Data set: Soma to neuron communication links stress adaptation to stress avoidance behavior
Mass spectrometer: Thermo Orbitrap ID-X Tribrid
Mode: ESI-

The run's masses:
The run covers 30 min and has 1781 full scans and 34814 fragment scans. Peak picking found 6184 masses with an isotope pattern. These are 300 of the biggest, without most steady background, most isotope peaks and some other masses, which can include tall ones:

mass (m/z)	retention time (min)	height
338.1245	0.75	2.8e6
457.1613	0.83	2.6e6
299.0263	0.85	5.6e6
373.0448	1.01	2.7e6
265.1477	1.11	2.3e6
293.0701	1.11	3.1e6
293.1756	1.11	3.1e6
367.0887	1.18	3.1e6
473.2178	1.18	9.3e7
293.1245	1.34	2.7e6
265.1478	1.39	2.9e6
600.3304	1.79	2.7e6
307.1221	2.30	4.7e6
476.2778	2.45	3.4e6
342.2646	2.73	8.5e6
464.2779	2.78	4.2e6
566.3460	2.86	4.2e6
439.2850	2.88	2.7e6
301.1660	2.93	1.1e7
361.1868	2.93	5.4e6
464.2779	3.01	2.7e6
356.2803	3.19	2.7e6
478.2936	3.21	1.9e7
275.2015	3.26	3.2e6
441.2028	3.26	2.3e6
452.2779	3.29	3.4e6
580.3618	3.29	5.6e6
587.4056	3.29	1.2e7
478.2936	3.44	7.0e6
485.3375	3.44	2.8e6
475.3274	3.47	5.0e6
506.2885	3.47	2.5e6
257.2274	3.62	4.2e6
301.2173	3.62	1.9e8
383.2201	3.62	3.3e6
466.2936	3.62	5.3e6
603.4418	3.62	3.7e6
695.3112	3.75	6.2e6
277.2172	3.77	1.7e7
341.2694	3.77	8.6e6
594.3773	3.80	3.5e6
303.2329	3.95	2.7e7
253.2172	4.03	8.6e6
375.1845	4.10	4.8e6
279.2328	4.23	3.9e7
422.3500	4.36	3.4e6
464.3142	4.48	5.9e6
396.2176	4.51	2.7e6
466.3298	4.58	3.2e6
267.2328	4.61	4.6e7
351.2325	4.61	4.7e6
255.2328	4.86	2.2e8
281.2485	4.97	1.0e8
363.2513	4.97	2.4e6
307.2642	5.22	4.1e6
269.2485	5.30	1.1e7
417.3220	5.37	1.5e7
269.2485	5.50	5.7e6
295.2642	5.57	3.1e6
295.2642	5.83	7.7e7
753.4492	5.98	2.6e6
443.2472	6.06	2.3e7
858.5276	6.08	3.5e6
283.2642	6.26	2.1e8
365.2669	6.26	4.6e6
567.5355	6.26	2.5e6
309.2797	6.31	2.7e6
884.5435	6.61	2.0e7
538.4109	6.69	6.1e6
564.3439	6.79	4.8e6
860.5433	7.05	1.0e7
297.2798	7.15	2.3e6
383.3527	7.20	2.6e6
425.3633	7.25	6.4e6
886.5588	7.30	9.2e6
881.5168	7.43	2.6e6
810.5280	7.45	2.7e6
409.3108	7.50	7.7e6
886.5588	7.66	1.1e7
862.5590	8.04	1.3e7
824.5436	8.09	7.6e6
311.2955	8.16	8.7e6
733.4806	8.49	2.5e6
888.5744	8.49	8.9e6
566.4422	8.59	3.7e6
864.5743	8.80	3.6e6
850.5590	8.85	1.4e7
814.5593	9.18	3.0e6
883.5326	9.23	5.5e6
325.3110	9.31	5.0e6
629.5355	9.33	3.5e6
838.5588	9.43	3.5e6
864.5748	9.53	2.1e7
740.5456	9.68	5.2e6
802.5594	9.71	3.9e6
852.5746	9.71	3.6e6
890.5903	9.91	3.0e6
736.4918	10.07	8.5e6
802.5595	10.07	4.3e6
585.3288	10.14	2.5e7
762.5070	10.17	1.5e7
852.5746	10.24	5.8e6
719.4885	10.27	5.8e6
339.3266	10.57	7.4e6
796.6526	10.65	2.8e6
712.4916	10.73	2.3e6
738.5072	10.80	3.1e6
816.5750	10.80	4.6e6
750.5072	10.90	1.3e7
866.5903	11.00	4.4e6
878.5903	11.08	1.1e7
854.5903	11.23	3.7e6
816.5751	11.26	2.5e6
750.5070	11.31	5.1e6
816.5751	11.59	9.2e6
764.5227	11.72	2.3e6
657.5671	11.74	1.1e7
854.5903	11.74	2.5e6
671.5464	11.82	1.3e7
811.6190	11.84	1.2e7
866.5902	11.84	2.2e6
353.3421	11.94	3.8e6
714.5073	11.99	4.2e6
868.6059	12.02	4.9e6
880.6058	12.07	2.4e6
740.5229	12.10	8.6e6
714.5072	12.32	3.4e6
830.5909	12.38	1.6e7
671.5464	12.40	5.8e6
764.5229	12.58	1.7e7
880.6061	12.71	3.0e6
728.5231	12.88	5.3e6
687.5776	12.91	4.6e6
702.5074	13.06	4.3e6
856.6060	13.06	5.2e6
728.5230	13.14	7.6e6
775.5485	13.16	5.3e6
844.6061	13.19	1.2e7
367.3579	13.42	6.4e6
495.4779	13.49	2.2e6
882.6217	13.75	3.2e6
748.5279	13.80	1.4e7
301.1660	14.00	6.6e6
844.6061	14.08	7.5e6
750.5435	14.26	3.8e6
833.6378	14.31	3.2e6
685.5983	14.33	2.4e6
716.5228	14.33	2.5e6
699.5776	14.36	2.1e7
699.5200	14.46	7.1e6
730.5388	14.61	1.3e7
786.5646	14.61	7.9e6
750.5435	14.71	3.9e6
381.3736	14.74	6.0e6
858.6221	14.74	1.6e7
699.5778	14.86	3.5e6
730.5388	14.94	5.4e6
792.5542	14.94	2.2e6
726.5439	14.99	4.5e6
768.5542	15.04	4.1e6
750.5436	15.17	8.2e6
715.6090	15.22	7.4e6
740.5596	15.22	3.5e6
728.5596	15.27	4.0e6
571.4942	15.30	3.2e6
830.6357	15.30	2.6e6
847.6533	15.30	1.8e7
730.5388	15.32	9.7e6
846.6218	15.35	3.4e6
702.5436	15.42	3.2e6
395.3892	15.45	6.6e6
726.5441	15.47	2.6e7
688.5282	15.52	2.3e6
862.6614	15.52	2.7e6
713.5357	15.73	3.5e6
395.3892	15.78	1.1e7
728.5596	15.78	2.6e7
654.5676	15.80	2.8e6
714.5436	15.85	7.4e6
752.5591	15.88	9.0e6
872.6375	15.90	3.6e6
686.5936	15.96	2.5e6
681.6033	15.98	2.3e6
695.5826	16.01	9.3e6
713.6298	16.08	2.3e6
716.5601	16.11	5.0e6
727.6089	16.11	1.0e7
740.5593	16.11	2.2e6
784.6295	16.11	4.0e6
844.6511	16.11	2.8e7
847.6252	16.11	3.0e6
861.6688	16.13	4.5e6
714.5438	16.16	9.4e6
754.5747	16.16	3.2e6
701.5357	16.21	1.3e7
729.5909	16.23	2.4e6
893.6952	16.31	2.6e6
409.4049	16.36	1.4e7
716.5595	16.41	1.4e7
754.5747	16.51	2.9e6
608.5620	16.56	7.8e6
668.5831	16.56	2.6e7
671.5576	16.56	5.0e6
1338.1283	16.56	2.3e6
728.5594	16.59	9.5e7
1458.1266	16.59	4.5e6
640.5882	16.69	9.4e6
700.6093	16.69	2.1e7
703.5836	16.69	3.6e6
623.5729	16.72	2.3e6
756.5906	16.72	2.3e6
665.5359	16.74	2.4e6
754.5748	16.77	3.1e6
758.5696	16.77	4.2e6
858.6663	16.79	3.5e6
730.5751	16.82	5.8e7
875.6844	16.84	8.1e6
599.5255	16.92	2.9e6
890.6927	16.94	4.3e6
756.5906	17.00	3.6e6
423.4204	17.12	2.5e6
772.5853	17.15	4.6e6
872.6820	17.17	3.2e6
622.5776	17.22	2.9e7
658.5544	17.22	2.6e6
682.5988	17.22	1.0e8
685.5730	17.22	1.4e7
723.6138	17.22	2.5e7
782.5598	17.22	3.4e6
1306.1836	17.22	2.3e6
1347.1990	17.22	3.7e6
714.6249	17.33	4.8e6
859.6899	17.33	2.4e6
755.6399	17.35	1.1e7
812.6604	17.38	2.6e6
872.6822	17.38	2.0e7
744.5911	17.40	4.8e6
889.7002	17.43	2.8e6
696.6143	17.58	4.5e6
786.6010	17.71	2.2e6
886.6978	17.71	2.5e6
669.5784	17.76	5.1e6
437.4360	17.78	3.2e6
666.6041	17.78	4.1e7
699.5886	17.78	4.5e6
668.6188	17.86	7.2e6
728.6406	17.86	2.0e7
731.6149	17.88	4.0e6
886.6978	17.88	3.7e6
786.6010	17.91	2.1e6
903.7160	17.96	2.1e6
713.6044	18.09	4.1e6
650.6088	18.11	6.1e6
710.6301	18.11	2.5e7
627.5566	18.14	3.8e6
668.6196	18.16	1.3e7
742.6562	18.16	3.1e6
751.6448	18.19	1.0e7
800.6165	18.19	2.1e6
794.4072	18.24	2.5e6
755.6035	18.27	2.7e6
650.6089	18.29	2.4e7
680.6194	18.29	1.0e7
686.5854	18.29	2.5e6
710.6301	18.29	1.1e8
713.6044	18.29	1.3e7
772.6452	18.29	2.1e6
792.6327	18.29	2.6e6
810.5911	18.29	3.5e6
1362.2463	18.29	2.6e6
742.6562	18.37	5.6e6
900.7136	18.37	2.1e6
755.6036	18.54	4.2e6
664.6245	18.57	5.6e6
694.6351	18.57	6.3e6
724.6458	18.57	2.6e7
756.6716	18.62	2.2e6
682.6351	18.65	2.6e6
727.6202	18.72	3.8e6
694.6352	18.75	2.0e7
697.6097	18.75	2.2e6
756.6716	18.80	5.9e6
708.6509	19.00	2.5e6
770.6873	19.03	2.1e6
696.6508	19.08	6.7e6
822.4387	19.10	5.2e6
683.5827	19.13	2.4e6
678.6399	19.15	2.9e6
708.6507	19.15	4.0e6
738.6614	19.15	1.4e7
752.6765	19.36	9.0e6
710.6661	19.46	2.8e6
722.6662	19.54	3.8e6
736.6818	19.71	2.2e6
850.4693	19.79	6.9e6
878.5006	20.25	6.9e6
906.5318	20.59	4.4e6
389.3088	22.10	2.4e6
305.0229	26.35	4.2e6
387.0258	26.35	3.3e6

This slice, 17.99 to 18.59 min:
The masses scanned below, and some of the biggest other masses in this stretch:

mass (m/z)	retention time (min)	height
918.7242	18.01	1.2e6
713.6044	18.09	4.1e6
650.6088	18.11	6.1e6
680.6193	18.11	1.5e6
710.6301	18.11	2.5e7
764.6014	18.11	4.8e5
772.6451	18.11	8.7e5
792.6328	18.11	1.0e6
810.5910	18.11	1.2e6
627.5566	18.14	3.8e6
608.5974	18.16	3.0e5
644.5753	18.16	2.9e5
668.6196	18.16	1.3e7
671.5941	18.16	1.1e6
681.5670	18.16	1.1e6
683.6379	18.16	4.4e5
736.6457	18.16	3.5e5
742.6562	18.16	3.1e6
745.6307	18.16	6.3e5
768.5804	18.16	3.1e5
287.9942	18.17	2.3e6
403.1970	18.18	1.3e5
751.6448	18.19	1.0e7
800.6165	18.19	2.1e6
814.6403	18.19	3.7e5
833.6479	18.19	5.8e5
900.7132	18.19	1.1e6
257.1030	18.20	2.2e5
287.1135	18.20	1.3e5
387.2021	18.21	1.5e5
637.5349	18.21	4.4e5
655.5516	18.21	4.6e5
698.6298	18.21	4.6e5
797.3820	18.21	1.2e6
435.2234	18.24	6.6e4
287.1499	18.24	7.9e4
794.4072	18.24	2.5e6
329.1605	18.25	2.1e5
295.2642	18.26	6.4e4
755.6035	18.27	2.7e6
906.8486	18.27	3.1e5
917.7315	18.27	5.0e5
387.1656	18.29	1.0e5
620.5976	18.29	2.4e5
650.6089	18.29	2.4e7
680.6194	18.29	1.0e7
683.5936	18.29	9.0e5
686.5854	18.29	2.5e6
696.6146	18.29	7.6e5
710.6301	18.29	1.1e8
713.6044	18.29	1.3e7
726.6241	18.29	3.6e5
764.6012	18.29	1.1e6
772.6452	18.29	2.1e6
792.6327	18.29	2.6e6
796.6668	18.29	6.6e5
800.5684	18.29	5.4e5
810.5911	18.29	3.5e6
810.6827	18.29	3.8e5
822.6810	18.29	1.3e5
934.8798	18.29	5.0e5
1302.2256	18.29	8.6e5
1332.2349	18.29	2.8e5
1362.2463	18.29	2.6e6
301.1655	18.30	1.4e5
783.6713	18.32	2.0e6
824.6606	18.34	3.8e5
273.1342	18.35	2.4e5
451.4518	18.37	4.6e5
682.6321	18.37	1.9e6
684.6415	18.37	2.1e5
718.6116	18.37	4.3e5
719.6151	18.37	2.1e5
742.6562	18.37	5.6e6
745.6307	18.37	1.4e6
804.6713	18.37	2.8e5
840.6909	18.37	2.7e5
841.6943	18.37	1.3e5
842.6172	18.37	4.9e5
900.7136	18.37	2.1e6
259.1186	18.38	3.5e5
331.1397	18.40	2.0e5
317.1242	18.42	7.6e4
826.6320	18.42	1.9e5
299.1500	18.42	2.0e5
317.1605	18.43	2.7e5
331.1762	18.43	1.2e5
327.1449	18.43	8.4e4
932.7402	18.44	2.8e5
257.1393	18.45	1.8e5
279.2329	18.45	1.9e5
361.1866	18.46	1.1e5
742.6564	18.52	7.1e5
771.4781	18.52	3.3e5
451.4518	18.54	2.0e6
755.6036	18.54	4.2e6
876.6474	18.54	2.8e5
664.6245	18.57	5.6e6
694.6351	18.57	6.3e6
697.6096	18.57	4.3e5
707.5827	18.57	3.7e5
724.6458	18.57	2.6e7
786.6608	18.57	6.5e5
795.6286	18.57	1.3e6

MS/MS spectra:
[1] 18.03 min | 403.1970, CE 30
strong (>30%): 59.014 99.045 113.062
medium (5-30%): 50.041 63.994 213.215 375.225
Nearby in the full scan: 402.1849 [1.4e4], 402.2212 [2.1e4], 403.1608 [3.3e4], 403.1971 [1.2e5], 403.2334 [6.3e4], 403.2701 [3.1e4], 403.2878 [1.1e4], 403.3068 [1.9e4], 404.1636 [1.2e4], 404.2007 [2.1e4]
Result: Tentative composition C19H31O9-. (p = 0.88) The spectrum may be mixed.
Assigned peaks: m/z 59.014 C2H3O2- | m/z 99.045 C5H7O2- | m/z 113.062 C6H9O2-

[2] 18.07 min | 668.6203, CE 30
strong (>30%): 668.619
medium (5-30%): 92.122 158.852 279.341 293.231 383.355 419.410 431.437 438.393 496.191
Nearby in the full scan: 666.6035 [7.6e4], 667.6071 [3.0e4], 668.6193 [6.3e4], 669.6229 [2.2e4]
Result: The ion is C41H82NO5-. A better scan would help confirm this.

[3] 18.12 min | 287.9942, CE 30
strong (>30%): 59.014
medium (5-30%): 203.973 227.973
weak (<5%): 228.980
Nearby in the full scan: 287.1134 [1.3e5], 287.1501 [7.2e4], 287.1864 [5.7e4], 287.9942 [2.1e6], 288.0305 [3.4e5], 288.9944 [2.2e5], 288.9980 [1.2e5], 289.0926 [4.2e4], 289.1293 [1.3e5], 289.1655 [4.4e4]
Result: Mass differences fit C2H4O2 to 227.973. Candidate ion formulas, none certain: C8H8N3O5P2-, score 0.50. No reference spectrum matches.

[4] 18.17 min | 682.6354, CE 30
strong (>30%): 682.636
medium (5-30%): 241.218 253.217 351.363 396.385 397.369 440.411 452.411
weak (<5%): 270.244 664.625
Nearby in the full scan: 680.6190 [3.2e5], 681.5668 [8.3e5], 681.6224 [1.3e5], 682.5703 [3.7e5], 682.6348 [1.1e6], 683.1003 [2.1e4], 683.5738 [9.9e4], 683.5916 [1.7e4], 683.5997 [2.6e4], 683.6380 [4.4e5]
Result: The ion is C42H84NO5-. (p = 1.00). Class: Sphingolipids.
Assigned peaks: m/z 241.218 C15H29O2- | m/z 253.217 C16H29O2- | m/z 270.244 C16H32NO2- | m/z 351.363 C24H47O- | m/z 396.385 C25H50NO2- | m/z 397.369 C25H49O3- | m/z 440.411 C27H54NO3- | m/z 452.411 C28H54NO3- | m/z 664.625 C42H82NO4- | m/z 682.636 precursor

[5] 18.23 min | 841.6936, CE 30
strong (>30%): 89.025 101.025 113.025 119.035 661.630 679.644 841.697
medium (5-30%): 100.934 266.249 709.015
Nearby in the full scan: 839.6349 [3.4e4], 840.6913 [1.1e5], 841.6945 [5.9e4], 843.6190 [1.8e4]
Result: Likely the lipid HexCer 43:1;O3 (C49H95NO9, [M-H]-). What was isolated is the M+1 isotope of that ion. (p = 0.88)

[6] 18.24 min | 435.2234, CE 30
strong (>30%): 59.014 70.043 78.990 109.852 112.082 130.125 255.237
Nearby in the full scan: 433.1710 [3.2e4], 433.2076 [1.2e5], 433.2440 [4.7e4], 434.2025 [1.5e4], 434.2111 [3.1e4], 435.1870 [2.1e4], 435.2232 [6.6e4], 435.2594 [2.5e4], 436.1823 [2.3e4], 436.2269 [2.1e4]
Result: Tentative composition C20H35O10-. A better scan would help confirm this. Some main peaks are unassigned, so the spectrum may be mixed.

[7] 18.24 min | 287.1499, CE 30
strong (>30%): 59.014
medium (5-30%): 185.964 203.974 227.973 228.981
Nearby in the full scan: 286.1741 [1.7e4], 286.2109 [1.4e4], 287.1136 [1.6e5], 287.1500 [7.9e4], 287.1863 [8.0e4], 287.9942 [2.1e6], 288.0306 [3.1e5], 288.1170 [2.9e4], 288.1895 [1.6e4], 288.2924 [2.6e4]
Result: Tentative composition C14H23O6-. (p = 0.57) The spectrum may be mixed.
Assigned peaks: m/z 59.014 C2H3O2-

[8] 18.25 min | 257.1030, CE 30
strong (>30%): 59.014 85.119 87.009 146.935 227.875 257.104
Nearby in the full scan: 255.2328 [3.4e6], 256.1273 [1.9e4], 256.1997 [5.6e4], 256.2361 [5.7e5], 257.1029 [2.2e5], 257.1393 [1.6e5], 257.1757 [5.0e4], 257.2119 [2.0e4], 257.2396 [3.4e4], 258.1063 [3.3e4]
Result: The ion is C12H17O6-. A better scan would help confirm this. (p = 0.96) The spectrum may be mixed.
Assigned peaks: m/z 59.014 C2H3O2- | m/z 87.009 C3H3O3- | m/z 257.104 precursor

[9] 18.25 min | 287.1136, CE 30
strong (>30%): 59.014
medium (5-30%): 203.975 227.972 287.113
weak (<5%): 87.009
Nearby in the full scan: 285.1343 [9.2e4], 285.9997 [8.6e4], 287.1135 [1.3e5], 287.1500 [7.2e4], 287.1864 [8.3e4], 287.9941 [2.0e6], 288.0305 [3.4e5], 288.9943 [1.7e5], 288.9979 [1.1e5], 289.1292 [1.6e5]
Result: Tentative composition C13H19O7-. (p = 0.56) The spectrum may be mixed.
Assigned peaks: m/z 59.014 C2H3O2- | m/z 87.009 C3H3O3- | m/z 287.113 precursor

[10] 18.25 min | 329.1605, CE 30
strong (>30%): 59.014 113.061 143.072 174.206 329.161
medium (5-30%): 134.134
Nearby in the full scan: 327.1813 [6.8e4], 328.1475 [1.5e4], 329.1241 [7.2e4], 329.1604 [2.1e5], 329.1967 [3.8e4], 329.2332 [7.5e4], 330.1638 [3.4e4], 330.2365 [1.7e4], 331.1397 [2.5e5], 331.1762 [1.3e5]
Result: Tentative composition C16H25O7-. (p = 0.72).
Assigned peaks: m/z 59.014 C2H3O2- | m/z 113.061 C6H9O2- | m/z 143.072 C7H11O3- | m/z 329.161 precursor

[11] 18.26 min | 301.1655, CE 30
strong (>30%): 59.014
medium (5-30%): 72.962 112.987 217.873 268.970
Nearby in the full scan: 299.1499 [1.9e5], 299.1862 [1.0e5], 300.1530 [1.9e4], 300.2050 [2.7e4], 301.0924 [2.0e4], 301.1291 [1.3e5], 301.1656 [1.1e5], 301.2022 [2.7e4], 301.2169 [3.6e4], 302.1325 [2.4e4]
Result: Tentative composition C15H25O6-. (p = 0.89) The spectrum may be mixed.
Assigned peaks: m/z 59.014 C2H3O2-

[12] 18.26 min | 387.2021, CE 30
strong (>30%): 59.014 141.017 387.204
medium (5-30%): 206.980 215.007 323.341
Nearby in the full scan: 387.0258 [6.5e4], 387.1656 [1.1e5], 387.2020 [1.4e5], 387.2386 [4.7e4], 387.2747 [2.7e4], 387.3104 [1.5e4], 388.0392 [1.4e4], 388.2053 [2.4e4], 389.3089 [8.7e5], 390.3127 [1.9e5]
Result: Tentative composition C19H31O8-. A better scan would help confirm this. Some main peaks are unassigned, so the spectrum may be mixed. The spectrum may be mixed.

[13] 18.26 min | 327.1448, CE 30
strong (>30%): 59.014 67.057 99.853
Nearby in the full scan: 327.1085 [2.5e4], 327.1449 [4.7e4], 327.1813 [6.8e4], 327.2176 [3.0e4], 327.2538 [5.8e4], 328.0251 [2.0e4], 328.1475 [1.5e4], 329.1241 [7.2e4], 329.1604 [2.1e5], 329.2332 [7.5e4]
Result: Tentative composition C16H23O7-. (p = 0.64) The spectrum may be mixed.
Assigned peaks: m/z 59.014 C2H3O2-

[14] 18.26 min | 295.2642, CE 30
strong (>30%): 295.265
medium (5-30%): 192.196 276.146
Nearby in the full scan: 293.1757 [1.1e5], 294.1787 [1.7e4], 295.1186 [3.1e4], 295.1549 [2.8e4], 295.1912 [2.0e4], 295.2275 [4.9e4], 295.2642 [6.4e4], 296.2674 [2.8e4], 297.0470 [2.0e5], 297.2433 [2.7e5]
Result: Tentative composition C19H35O2-. May be an in-source fragment. The spectrum may be mixed.

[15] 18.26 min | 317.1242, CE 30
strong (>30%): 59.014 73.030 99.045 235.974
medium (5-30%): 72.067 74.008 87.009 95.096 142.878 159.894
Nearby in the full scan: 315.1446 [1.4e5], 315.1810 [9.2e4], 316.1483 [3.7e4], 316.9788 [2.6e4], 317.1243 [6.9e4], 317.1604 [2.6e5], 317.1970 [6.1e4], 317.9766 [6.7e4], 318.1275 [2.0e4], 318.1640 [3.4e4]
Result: The ion is C14H21O8-. A better scan would help confirm this. (p = 0.95) The spectrum may be mixed.
Assigned peaks: m/z 59.014 C2H3O2- | m/z 73.030 C3H5O2- | m/z 87.009 C3H3O3- | m/z 99.045 C5H7O2-

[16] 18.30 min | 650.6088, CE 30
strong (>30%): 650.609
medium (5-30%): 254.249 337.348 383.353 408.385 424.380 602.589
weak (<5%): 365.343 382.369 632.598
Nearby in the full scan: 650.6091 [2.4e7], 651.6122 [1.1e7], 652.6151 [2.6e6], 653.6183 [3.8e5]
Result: The ion is C41H80NO4-. (p = 1.00).
Assigned peaks: m/z 254.249 C16H32NO- | m/z 337.348 C23H45O- | m/z 365.343 C24H45O2- | m/z 382.369 C24H48NO2- | m/z 383.353 C24H47O3- | m/z 408.385 C26H50NO2- | m/z 424.380 C26H50NO3- | m/z 602.589 C40H76NO2- | m/z 632.598 C41H78NO3- | m/z 650.609 precursor

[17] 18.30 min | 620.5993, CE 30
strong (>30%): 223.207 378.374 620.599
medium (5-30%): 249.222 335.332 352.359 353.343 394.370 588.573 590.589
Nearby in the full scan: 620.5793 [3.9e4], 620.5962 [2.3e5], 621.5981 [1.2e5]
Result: The ion is C40H78NO3-. (p = 0.98). Class: Sphingolipids.
Assigned peaks: m/z 223.207 C15H27O- | m/z 249.222 C17H29O- | m/z 335.332 C23H43O- | m/z 352.359 C23H46NO- | m/z 353.343 C23H45O2- | m/z 378.374 C25H48NO- | m/z 394.370 C25H48NO2- | m/z 588.573 C39H74NO2- | m/z 590.589 C39H76NO2- | m/z 620.599 precursor

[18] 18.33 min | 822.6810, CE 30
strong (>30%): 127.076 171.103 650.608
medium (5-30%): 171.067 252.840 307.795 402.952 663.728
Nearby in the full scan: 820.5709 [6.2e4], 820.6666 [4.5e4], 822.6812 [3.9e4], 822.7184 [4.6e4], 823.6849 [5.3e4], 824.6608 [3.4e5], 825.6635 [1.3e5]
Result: Formula: undetermined. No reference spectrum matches. The spectrum may be mixed.

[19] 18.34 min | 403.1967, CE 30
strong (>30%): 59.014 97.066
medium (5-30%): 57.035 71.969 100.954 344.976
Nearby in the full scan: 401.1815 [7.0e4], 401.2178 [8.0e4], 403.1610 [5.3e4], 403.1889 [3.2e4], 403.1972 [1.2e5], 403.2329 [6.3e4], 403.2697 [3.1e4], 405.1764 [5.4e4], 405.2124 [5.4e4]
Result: The ion is C19H31O9-. (p = 1.00).
Assigned peaks: m/z 57.035 C3H5O- | m/z 59.014 C2H3O2- | m/z 97.066 C6H9O-

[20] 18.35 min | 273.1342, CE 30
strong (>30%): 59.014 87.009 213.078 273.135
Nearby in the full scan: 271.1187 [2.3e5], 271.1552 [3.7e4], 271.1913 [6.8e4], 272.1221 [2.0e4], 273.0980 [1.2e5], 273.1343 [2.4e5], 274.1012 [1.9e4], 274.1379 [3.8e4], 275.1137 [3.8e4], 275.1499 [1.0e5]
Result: The ion is C13H21O6-. (p = 0.99).
Assigned peaks: m/z 59.014 C2H3O2- | m/z 87.009 C3H3O3- | m/z 213.078 C10H13O5- | m/z 273.135 precursor

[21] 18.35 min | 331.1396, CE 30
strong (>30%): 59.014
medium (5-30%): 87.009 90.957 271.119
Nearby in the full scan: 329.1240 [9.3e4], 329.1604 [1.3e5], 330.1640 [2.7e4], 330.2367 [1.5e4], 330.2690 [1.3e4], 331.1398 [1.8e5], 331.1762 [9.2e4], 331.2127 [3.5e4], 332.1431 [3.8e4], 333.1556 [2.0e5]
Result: The ion is C15H23O8-. (p = 0.99).
Assigned peaks: m/z 59.014 C2H3O2- | m/z 87.009 C3H3O3- | m/z 271.119 C13H19O6-

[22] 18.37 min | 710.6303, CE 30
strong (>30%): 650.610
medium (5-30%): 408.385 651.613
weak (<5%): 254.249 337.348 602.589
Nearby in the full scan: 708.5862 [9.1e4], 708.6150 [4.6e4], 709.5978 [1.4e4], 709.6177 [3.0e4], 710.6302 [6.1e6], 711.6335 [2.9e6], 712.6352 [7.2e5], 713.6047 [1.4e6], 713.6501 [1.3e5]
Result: The ion is C43H84NO6-. (p = 1.00).
Assigned peaks: m/z 254.249 C16H32NO- | m/z 337.348 C23H45O- | m/z 408.385 C26H50NO2- | m/z 602.589 C40H76NO2- | m/z 650.610 C41H80NO4-

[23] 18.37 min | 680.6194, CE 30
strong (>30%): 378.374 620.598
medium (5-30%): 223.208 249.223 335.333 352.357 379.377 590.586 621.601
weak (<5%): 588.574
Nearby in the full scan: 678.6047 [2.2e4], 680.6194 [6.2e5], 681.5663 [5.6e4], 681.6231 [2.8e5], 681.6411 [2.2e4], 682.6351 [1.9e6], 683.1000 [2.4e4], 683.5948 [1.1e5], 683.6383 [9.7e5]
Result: C42H82NO5-; most likely C40H79NO3 as [M+CH3COO]-. No structure assigned. (p = 0.99).
Assigned peaks: m/z 223.208 C15H27O- | m/z 249.223 C17H29O- | m/z 378.374 C25H48NO- | m/z 588.574 C39H74NO2- | m/z 620.598 C40H78NO3-

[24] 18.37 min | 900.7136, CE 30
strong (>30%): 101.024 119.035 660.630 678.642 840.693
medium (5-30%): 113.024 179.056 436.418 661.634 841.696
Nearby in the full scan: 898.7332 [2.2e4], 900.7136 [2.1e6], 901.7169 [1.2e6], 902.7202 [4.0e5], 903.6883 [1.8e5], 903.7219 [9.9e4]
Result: C51H98NO11-; most likely C49H95NO9 as [M+CH3COO]-. No structure assigned. (p = 0.99).
Assigned peaks: m/z 101.024 C4H5O3- | m/z 113.024 C5H5O3- | m/z 119.035 C4H7O4- | m/z 179.056 C6H11O6- | m/z 660.630 C43H82NO3- | m/z 678.642 C43H84NO4- | m/z 840.693 C49H94NO9-

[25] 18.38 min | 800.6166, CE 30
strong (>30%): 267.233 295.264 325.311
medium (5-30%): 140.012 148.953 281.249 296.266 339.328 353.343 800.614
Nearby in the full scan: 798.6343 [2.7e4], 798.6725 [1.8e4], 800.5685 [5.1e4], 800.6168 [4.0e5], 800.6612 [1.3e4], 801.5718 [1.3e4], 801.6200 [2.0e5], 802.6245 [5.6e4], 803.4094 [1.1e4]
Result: [M-H]- of PE 40:1, C45H88NO8P (rule-based lipid annotation).
Assigned peaks: m/z 140.012 C2H7NO4P- | m/z 267.233 C17H31O2- | m/z 281.249 C18H33O2- | m/z 295.264 C19H35O2- | m/z 325.311 C21H41O2- | m/z 353.343 C23H45O2- | m/z 800.614 precursor

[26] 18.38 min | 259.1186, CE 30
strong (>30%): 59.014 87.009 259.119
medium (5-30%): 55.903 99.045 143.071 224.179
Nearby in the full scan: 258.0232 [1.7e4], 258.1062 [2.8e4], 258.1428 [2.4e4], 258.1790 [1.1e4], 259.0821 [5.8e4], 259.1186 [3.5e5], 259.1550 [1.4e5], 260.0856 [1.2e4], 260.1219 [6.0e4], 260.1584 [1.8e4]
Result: The ion is C12H19O6-. (p = 1.00).
Assigned peaks: m/z 59.014 C2H3O2- | m/z 87.009 C3H3O3- | m/z 99.045 C5H7O2- | m/z 143.071 C7H11O3- | m/z 259.119 precursor

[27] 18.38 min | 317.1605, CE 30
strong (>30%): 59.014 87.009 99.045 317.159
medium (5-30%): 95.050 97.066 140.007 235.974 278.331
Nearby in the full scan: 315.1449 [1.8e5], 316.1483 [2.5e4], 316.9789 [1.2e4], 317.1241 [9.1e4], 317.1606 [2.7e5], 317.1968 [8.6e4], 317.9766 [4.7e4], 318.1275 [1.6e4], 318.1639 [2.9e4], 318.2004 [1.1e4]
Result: Tentative composition C15H25O7-. (p = 0.84).
Assigned peaks: m/z 59.014 C2H3O2- | m/z 87.009 C3H3O3- | m/z 95.050 C6H7O- | m/z 97.066 C6H9O- | m/z 99.045 C5H7O2- | m/z 317.159 precursor

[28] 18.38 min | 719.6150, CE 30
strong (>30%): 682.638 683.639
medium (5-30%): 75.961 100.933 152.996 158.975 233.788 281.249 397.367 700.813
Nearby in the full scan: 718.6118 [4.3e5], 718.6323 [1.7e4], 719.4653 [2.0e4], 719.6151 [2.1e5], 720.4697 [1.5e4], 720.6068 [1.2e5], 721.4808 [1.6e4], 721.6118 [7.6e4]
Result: The ion is C42H85ClNO5-. What was isolated is the M+1 isotope of that ion.

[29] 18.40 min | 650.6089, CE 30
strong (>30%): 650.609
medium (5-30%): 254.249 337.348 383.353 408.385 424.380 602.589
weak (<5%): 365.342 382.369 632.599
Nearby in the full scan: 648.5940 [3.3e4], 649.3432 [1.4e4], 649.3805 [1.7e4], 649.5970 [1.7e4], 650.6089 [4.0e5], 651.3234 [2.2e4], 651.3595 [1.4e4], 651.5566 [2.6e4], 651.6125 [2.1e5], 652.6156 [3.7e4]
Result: Comes out with scan 22, and together they fit one molecule, C41H81NO4, as [M+CH3COO]- there and [M-H]- here. The ion is then C41H80NO4-.
Assigned peaks: m/z 254.249 C16H32NO- | m/z 337.348 C23H45O- | m/z 365.342 C24H45O2- | m/z 382.369 C24H48NO2- | m/z 383.353 C24H47O3- | m/z 408.385 C26H50NO2- | m/z 424.380 C26H50NO3- | m/z 602.589 C40H76NO2- | m/z 632.599 C41H78NO3- | m/z 650.609 precursor

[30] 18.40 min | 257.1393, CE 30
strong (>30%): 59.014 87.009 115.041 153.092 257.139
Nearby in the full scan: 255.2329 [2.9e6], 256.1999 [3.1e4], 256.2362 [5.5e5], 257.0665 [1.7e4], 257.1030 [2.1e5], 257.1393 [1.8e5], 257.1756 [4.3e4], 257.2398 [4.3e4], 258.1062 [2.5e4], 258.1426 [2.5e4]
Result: The ion is C13H21O5-. (p = 0.94).
Assigned peaks: m/z 59.014 C2H3O2- | m/z 87.009 C3H3O3- | m/z 115.041 C5H7O3- | m/z 153.092 C9H13O2- | m/z 257.139 precursor

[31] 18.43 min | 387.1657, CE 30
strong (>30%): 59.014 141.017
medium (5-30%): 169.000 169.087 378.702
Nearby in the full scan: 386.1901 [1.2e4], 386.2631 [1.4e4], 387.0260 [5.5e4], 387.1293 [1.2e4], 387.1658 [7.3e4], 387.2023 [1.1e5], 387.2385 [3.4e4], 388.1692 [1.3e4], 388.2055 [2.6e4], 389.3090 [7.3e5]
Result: The ion is C18H27O9-. (p = 0.90).
Assigned peaks: m/z 59.014 C2H3O2- | m/z 169.087 C9H13O3-

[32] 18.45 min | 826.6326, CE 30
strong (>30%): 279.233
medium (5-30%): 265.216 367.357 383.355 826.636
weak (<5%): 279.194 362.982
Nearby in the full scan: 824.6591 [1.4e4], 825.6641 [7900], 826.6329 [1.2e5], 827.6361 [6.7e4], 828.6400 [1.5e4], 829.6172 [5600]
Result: C47H89NO8P-; most likely C47H90NO8P as [M-H]-. No structure assigned. (p = 0.96).
Assigned peaks: m/z 265.216 C17H29O2- | m/z 279.233 C18H31O2- | m/z 826.636 precursor

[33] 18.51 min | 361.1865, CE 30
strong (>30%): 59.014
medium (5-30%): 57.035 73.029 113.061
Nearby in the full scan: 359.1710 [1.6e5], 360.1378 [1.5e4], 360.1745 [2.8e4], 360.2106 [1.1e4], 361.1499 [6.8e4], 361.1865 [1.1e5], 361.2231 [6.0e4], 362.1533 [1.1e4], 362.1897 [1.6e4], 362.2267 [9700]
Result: The ion is C17H29O8-. (p = 1.00).
Assigned peaks: m/z 57.035 C3H5O- | m/z 59.014 C2H3O2- | m/z 73.029 C3H5O2- | m/z 113.061 C6H9O2-

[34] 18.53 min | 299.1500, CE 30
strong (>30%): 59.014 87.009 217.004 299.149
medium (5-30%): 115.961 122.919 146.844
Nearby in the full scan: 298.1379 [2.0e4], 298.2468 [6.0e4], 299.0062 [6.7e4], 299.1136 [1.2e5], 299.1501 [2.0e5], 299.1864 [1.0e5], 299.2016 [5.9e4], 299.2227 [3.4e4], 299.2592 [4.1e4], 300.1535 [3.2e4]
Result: The ion is C15H23O6-. This ion alone may not settle the call. The spectrum may be mixed.

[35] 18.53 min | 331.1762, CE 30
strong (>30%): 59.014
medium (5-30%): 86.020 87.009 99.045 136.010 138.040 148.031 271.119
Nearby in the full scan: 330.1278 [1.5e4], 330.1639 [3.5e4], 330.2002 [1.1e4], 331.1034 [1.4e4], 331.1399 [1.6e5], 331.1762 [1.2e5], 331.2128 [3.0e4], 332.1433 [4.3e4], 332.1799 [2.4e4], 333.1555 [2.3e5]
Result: The ion is C16H27O7-. (p = 0.98).
Assigned peaks: m/z 59.014 C2H3O2- | m/z 87.009 C3H3O3- | m/z 99.045 C5H7O2- | m/z 271.119 C13H19O6-

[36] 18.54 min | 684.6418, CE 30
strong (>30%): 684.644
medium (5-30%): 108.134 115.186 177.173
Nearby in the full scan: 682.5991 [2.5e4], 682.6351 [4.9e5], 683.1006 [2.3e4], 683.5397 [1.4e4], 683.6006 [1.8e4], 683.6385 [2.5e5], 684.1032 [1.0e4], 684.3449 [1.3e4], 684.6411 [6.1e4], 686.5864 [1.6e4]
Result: Tentative composition C42H84NO5-. What was isolated is the M+2 isotope of that ion.

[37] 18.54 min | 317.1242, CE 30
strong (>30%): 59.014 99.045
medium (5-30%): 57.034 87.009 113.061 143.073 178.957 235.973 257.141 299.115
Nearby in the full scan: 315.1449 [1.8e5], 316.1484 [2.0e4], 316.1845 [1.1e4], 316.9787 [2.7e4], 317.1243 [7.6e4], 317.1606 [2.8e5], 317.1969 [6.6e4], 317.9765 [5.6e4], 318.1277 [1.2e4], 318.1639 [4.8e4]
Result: The ion is C14H21O8-. A better scan would help confirm this. (p = 0.96) The spectrum may be mixed.
Assigned peaks: m/z 57.034 C3H5O- | m/z 59.014 C2H3O2- | m/z 87.009 C3H3O3- | m/z 99.045 C5H7O2- | m/z 113.061 C6H9O2-

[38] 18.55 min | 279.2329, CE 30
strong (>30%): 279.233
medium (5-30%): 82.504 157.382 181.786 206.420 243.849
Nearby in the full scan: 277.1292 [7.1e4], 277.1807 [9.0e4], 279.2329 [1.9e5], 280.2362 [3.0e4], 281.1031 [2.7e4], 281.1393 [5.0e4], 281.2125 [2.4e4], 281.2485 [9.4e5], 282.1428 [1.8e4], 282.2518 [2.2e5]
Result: Tentative composition C18H31O2-. May be an in-source fragment.

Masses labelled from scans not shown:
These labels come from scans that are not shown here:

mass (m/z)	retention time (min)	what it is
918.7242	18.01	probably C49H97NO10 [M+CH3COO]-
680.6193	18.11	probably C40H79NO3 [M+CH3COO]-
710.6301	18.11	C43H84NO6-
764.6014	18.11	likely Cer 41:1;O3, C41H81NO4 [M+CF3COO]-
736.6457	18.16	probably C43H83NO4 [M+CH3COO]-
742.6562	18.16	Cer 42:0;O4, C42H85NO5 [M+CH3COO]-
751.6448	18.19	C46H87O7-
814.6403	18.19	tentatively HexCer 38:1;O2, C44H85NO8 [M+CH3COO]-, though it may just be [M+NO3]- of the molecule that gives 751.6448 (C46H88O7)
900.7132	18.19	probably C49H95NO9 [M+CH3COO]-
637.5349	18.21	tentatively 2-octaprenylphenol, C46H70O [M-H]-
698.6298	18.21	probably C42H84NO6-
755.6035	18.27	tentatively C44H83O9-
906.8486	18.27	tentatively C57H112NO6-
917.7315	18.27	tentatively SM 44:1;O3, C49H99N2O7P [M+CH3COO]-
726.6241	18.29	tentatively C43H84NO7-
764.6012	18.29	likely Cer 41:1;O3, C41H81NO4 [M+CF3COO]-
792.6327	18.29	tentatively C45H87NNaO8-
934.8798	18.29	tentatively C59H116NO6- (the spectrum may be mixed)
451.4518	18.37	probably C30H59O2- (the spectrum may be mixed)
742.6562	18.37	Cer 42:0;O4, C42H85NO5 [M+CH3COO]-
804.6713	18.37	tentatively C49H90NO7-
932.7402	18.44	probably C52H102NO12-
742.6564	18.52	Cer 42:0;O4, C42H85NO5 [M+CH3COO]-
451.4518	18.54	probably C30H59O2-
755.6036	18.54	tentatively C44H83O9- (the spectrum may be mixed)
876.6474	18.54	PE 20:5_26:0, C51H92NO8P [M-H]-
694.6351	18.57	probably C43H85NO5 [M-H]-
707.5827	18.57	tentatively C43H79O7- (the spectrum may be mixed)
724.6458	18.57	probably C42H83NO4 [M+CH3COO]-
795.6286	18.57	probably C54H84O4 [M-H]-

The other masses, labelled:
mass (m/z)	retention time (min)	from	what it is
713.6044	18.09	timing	probably [M+NO3]- of the molecule that gives 764.6014 (likely Cer 41:1;O3)
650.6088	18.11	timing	probably [M-H]- of the molecule that gives 764.6014 (likely Cer 41:1;O3)
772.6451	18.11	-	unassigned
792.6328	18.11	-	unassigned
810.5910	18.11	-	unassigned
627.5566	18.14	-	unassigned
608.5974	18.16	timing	probably [M-H]- of the molecule that gives 668.6196 (C39H79NO3)
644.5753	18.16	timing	probably [M+Cl]- of the molecule that gives 668.6196 (C39H79NO3)
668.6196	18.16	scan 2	probably C41H82NO5-, which with 608.5974, 644.5753 and 671.5941 fits [M+CH3COO]- of C39H79NO3
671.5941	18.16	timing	probably [M+NO3]- of the molecule that gives 668.6196 (C39H79NO3)
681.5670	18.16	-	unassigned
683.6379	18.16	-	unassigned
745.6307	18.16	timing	probably [M+NO3]- of the molecule that gives 742.6562 (Cer 42:0;O4)
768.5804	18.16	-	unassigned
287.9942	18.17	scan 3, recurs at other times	unassigned (perhaps background, or a peak's tail)
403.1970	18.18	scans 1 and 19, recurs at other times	tentatively C19H31O9- (the spectrum may be mixed) (perhaps background, or a peak's tail)
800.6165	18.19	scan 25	PE 40:1, C45H88NO8P [M-H]-
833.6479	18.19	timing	probably [M-H+CH3COONa]- of the molecule that gives 751.6448 (C46H88O7)
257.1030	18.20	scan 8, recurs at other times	probably C12H17O6- (the spectrum may be mixed) (perhaps background, or a peak's tail)
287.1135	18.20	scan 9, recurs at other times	tentatively C13H19O7- (the spectrum may be mixed) (perhaps background, or a peak's tail)
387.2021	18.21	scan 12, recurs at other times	tentatively C19H31O8- (the spectrum may be mixed) (perhaps background, or a peak's tail)
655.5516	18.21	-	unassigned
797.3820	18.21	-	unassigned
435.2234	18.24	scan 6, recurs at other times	tentatively C20H35O10- (the spectrum may be mixed) (perhaps background, or a peak's tail)
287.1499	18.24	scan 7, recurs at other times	tentatively C14H23O6- (the spectrum may be mixed) (perhaps background, or a peak's tail)
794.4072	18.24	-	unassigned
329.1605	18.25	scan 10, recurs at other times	tentatively C16H25O7- (perhaps background, or a peak's tail)
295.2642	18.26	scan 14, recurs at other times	tentatively C19H35O2- (the spectrum may be mixed) (perhaps background, or a peak's tail)
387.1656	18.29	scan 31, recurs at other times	C18H27O9- (perhaps background, or a peak's tail)
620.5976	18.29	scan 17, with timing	probably [M-H]- of the molecule that gives 680.6194 (C40H79NO3)
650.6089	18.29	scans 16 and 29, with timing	probably [M-H]- of the molecule that gives 764.6012 (likely Cer 41:1;O3)
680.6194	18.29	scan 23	probably C40H79NO3 [M+CH3COO]-
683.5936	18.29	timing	probably [M+NO3]- of the molecule that gives 680.6194 (C40H79NO3)
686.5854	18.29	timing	probably [M+Cl]- of the molecule that gives 764.6012 (likely Cer 41:1;O3)
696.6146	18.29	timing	probably [M+HCOO]- of the molecule that gives 764.6012 (likely Cer 41:1;O3)
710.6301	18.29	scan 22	C43H84NO6-
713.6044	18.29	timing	probably [M+NO3]- of the molecule that gives 764.6012 (likely Cer 41:1;O3)
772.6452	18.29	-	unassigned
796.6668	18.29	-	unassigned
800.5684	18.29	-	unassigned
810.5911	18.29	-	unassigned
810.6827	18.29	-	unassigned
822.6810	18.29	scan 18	unassigned
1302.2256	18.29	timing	probably [2M-H]- of the molecule that gives 764.6012 (likely Cer 41:1;O3)
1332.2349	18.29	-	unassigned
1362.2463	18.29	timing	probably [2M-H]- of the molecule that gives 726.6241 (tentatively C42H83NO5)
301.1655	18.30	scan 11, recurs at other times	tentatively C15H25O6- (the spectrum may be mixed) (perhaps background, or a peak's tail)
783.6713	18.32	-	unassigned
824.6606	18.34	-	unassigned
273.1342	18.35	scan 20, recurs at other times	C13H21O6- (perhaps background, or a peak's tail)
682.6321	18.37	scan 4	C42H84NO5-
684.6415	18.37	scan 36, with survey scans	probably an isotope peak of 682.6321
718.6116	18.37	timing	probably [M+Cl]- of the molecule that gives 742.6562 (Cer 42:0;O4)
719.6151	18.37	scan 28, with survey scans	probably an isotope peak of 718.6116
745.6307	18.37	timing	probably [M+NO3]- of the molecule that gives 742.6562 (Cer 42:0;O4)
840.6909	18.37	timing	probably [M-H]- of the molecule that gives 900.7136 (C49H95NO9)
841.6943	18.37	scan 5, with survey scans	probably an isotope peak of 840.6909
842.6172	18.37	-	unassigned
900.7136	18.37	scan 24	probably C49H95NO9 [M+CH3COO]-
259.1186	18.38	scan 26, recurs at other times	C12H19O6- (perhaps background, or a peak's tail)
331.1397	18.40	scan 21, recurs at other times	C15H23O8- (perhaps background, or a peak's tail)
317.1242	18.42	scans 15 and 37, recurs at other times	probably C14H21O8- (the spectrum may be mixed) (perhaps background, or a peak's tail)
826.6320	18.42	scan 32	probably C47H90NO8P [M-H]-
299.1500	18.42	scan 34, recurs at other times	probably C15H23O6- (the spectrum may be mixed) (perhaps background, or a peak's tail)
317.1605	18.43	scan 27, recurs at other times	tentatively C15H25O7- (perhaps background, or a peak's tail)
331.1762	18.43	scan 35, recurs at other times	C16H27O7- (perhaps background, or a peak's tail)
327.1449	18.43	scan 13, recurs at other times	tentatively C16H23O7- (the spectrum may be mixed) (perhaps background, or a peak's tail)
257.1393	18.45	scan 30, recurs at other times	C13H21O5- (perhaps background, or a peak's tail)
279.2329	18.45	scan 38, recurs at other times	tentatively C18H31O2- (perhaps background, or a peak's tail)
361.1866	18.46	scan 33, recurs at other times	C17H29O8- (perhaps background, or a peak's tail)
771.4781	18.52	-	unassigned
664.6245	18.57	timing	probably [M-H]- of the molecule that gives 724.6458 (C42H83NO4)
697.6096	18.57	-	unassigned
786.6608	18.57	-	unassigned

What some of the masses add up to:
- At 18.11 min, 3 masses probably come from one molecule, likely Cer 41:1;O3 (C41H81NO4): 764.6014 [M+CF3COO]-, 650.6088 [M-H]- and 713.6044 [M+NO3]-.
- At 18.16 min, 2 masses probably come from one molecule, Cer 42:0;O4 (C42H85NO5): 742.6562 [M+CH3COO]- and 745.6307 [M+NO3]-.
- At 18.16 min, 4 masses probably come from one molecule, C39H79NO3: 668.6196 [M+CH3COO]-, 608.5974 [M-H]-, 644.5753 [M+Cl]- and 671.5941 [M+NO3]-.
- At 18.19 min, 2 masses probably come from one molecule, C46H88O7: 751.6448 [M-H]- and 833.6479 [M-H+CH3COONa]-.
- At 18.29 min, 6 masses probably come from one molecule, likely Cer 41:1;O3 (C41H81NO4): 764.6012 [M+CF3COO]-, 650.6089 [M-H]-, 696.6146 [M+HCOO]-, 686.5854 [M+Cl]-, 713.6044 [M+NO3]- and 1302.2256 [2M-H]-.
- At 18.29 min, 3 masses probably come from one molecule, C40H79NO3: 680.6194 [M+CH3COO]-, 620.5976 [M-H]- and 683.5936 [M+NO3]-.
- At 18.29 min, 2 masses probably come from one molecule, C42H83NO5: 726.6241 [M+HCOO]- and 1362.2463 [2M-H]-.
- At 18.37 min, 3 masses probably come from one molecule, Cer 42:0;O4 (C42H85NO5): 742.6562 [M+CH3COO]-, 718.6116 [M+Cl]- and 745.6307 [M+NO3]-.
- At 18.37 min, 2 masses probably come from one molecule, C49H95NO9: 900.7136 [M+CH3COO]- and 840.6909 [M-H]-.
- At 18.57 min, 2 masses probably come from one molecule, C42H83NO4: 724.6458 [M+CH3COO]- and 664.6245 [M-H]-.